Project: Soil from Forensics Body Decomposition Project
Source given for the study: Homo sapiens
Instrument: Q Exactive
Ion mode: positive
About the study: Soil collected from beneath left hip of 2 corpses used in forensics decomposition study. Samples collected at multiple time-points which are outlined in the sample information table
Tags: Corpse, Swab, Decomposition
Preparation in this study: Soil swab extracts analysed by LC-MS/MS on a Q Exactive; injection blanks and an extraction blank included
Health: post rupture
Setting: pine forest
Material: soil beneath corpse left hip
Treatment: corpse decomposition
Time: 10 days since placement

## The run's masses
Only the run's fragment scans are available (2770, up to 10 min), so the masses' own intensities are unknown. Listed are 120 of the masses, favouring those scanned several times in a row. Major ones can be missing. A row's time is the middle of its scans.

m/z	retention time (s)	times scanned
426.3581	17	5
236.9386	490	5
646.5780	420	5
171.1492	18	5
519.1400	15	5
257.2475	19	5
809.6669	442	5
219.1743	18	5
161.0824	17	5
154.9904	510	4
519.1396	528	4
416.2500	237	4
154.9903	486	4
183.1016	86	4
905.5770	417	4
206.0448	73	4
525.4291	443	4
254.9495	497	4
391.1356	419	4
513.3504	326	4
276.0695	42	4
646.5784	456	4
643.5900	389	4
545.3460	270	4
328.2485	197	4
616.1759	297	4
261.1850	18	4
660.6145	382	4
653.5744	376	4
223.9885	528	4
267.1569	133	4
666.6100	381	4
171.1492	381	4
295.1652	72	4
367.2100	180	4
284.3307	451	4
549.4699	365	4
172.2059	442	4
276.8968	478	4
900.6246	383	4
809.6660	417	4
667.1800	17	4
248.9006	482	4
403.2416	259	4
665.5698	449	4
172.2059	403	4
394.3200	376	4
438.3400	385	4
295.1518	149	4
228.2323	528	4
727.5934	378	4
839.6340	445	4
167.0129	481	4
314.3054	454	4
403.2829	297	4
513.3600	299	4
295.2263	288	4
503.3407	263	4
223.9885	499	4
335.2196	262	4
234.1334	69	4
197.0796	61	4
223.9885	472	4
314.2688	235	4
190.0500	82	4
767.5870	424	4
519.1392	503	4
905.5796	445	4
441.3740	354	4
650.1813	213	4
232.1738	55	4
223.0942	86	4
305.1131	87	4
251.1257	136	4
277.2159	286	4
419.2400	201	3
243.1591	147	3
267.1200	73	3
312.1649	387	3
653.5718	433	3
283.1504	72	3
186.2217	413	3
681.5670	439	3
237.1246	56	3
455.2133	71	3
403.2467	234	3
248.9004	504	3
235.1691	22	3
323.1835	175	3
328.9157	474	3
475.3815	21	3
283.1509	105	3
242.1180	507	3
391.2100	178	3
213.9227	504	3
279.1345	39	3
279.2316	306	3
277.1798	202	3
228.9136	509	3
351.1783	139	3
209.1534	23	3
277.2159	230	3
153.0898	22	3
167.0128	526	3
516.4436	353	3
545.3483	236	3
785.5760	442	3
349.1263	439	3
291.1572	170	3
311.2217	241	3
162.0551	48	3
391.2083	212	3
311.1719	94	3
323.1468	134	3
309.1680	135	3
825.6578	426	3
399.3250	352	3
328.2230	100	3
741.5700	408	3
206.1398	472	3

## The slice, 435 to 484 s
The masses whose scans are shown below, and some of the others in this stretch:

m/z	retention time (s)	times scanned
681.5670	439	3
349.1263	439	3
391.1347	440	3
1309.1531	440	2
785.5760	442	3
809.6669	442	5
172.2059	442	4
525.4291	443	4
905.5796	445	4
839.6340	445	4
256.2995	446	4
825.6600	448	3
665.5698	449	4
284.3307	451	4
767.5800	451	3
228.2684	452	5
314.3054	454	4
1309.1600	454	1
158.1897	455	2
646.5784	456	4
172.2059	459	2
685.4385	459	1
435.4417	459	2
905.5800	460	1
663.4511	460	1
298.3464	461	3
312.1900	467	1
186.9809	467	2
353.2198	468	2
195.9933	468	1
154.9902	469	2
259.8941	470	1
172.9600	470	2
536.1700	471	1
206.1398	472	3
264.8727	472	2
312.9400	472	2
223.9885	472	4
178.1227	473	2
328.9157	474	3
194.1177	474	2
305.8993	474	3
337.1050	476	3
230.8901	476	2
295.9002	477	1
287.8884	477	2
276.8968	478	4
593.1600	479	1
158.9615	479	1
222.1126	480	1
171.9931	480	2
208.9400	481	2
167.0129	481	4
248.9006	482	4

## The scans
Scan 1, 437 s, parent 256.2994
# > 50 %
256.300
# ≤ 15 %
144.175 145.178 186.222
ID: Ion formula C17H38N+; adduct and structure open. (p = 1.00). Likely class: Organonitrogen compounds.
Peak formulas, by exact mass: 144.175: C9H22N+; 186.222: C12H28N+ (C5H10 lost); 256.300: C17H38N+ (precursor)

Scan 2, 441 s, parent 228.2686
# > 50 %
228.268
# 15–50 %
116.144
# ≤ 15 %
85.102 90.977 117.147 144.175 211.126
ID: Ion formula C15H34N+; adduct and structure open. (p = 1.00). Likely class: Organonitrogen compounds.
Peak formulas, by exact mass: 116.144: C7H18N+; 228.268: C15H34N+ (precursor)

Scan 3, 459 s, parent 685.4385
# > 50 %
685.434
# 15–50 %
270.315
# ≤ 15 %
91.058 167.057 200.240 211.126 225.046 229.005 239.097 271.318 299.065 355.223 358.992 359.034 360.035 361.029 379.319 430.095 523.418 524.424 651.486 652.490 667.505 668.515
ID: Likely siloxane background ion. This scan alone may not settle the call. (p = 0.93)

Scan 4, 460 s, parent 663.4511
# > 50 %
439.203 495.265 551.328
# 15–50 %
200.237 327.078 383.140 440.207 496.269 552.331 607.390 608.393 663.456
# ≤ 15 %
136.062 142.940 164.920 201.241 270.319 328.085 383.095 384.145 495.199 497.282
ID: [M+H]+, C42H63O4P, CC(C)(C)c1ccc(OP(=O)(Oc2ccc(C(C)(C)C)cc2C(C)(C)C)Oc2ccc(C(C)(C)C)cc2C(C)(C)C)c(C(C)(C)C)c1, Tris(2,4-di-tert-butylphenyl)phosphate [level 2]. Compound class: Organic acids and derivatives > Organic phosphoric acids and derivatives.
Peak formulas, by exact mass: 327.078: C18H16O4P+; 383.140: C22H24O4P+; 439.203: C26H32O4P+; 495.265: C30H40O4P+; 551.328: C34H48O4P+; 607.390: C38H56O4P+ (C4H8 lost); 663.456: C42H64O4P+ (precursor)

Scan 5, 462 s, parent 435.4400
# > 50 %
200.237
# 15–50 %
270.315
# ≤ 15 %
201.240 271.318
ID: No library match. Tentative formulas, best first: C27H55N4+ 0.11.

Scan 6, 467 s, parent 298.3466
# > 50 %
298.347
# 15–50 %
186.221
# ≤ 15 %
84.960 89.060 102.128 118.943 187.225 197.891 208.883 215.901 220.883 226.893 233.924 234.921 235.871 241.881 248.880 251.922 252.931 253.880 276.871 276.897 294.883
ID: Ion formula C20H44N+; adduct and structure open. (p = 0.93). Likely class: Organonitrogen compounds.
Peak formulas, by exact mass: 102.128: C6H16N+; 186.221: C12H28N+; 298.347: C20H44N+ (precursor)

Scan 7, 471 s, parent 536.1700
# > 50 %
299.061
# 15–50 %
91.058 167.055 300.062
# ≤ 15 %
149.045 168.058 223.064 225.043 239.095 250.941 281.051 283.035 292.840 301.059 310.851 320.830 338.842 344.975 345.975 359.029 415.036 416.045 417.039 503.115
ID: Likely siloxane background ion. (p = 0.95)

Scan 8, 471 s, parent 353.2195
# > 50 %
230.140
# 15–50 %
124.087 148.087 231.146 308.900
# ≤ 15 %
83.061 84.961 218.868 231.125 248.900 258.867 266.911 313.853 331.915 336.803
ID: Likely magnesium adduct ion: MgC13H35N3O4S+. (p = 0.71)

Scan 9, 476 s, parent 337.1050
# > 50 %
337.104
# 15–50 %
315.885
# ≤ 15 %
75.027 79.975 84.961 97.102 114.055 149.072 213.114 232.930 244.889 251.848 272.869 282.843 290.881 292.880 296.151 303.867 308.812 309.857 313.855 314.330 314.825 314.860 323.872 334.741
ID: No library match. No formula scored well. Fragments with one fitting formula: 114.055 C5H8NO2+, 97.102 C7H13+.

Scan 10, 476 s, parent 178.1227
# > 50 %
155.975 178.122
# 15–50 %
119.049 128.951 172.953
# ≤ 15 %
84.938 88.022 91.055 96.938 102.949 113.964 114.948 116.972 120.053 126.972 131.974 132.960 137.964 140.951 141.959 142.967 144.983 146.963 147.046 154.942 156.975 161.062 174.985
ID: Best ion formula, uncertain: C11H16NO+. Much of the strong signal is not assigned to this ion.

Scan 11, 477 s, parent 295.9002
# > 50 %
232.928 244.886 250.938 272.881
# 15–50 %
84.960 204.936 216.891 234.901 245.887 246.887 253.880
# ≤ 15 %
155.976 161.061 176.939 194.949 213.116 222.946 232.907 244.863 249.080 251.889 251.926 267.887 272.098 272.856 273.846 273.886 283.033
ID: Likely inorganic or metal-containing ion. (p = 0.80)

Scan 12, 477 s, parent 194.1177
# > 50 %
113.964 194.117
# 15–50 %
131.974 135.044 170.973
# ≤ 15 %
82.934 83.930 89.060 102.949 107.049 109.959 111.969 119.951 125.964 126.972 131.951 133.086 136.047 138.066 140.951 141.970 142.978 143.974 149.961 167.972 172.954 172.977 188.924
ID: Best ion formula, uncertain: C11H16NO2+.

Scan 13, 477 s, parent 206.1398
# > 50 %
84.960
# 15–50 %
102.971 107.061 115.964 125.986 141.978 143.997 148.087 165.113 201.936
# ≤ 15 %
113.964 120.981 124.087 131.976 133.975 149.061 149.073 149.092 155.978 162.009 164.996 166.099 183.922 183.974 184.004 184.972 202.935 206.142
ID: Best ion formula, uncertain: C9H20NO4+. This spectrum alone may not be enough to confirm it. Much of the strong signal is not assigned to this ion.

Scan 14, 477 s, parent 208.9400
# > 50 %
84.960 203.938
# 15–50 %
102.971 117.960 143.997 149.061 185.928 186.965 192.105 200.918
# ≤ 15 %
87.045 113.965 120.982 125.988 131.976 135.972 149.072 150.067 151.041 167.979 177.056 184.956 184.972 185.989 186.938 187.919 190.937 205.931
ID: Likely inorganic or metal-containing ion. (p = 0.80)

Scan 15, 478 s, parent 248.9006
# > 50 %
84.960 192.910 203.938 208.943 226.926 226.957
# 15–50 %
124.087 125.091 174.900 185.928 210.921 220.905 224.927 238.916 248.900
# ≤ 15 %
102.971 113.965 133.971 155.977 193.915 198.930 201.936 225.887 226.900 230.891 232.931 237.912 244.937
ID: Likely inorganic or metal-containing ion. (p = 0.80)

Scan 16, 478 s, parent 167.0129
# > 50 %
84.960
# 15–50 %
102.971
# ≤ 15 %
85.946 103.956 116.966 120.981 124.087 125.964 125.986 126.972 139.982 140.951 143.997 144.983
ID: Likely inorganic or metal-containing ion. (p = 0.80)

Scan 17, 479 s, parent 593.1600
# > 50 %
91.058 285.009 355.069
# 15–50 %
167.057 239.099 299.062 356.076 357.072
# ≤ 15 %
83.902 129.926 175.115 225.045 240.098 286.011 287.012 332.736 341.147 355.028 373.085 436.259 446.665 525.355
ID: Likely siloxane background ion. (p = 0.95)

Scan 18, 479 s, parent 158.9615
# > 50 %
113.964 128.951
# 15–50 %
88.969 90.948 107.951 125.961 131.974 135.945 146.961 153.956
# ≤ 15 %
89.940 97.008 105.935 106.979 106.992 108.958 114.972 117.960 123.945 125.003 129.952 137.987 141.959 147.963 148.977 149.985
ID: Likely salt cluster ion. (p = 0.80)

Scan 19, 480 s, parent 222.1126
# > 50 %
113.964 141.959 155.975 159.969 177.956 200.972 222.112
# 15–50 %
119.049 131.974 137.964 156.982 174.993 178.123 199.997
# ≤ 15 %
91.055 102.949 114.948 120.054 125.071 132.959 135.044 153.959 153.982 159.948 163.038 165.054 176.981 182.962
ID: Ion formula C12H16NO3+; adduct and structure open. This scan alone may not settle the call. Much of the strong signal is not assigned to this ion.

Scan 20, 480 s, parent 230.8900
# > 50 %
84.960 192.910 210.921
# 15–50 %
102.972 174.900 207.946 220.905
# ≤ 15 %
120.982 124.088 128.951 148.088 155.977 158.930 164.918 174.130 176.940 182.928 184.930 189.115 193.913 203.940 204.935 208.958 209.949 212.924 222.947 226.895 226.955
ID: Likely inorganic or metal-containing ion. (p = 0.80)

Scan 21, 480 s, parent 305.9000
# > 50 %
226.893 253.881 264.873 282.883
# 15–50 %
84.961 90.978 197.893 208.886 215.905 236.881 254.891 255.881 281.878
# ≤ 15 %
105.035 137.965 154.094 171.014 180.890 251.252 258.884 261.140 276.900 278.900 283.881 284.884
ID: Likely inorganic or metal-containing ion. (p = 0.80)

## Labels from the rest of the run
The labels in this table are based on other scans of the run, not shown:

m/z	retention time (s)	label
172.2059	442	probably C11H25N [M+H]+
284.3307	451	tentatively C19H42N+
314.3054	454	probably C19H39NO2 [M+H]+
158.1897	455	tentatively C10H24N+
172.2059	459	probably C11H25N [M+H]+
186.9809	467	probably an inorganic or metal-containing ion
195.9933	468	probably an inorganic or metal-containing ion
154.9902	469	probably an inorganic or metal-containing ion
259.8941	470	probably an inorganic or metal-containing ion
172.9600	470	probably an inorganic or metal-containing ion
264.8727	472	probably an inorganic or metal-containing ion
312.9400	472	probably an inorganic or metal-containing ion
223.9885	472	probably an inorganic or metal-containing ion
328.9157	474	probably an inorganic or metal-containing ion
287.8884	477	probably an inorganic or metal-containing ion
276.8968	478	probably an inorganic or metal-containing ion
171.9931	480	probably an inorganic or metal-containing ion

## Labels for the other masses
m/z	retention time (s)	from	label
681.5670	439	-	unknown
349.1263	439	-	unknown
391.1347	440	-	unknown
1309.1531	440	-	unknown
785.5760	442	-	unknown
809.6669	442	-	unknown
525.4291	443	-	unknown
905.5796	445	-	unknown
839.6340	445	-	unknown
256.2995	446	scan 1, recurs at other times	C17H38N+ (perhaps background, or a peak's tail)
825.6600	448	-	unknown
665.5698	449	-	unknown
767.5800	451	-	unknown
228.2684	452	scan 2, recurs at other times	C15H34N+ (perhaps background, or a peak's tail)
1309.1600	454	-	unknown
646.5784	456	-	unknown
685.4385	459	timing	probably [M+Na]+ of the molecule that gives 663.4511 (putatively Tris(2,4-di-tert-butylphenyl)phosphate), usually a lab contaminant
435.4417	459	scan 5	unknown
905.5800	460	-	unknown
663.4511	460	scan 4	putatively Tris(2,4-di-tert-butylphenyl)phosphate, C42H63O4P [M+H]+, usually a lab contaminant
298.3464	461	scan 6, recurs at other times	C20H44N+ (perhaps background, or a peak's tail)
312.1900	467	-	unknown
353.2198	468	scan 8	probably a magnesium adduct ion
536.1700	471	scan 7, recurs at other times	probably a siloxane background ion (perhaps background, or a peak's tail)
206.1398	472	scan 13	tentatively C9H20NO4+ (the spectrum may be mixed)
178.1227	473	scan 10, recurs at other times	tentatively C11H16NO+ (the spectrum may be mixed) (perhaps background, or a peak's tail)
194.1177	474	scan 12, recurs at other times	tentatively C11H16NO2+ (perhaps background, or a peak's tail)
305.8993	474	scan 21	probably an inorganic or metal-containing ion
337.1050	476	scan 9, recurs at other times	unknown (perhaps background, or a peak's tail)
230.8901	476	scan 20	probably an inorganic or metal-containing ion
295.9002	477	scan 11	probably an inorganic or metal-containing ion
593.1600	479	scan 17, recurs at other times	probably a siloxane background ion (perhaps background, or a peak's tail)
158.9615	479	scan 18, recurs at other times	probably a salt cluster ion (perhaps background, or a peak's tail)
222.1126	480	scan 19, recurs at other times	probably C12H16NO3+ (the spectrum may be mixed) (perhaps background, or a peak's tail)
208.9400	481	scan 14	probably an inorganic or metal-containing ion
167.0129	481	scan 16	probably an inorganic or metal-containing ion
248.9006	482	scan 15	probably an inorganic or metal-containing ion

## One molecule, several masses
- At 460 s, 2 masses probably come from one molecule, putatively Tris(2,4-di-tert-butylphenyl)phosphate (C42H63O4P), usually a lab contaminant: 663.4511 [M+H]+ and 685.4385 [M+Na]+.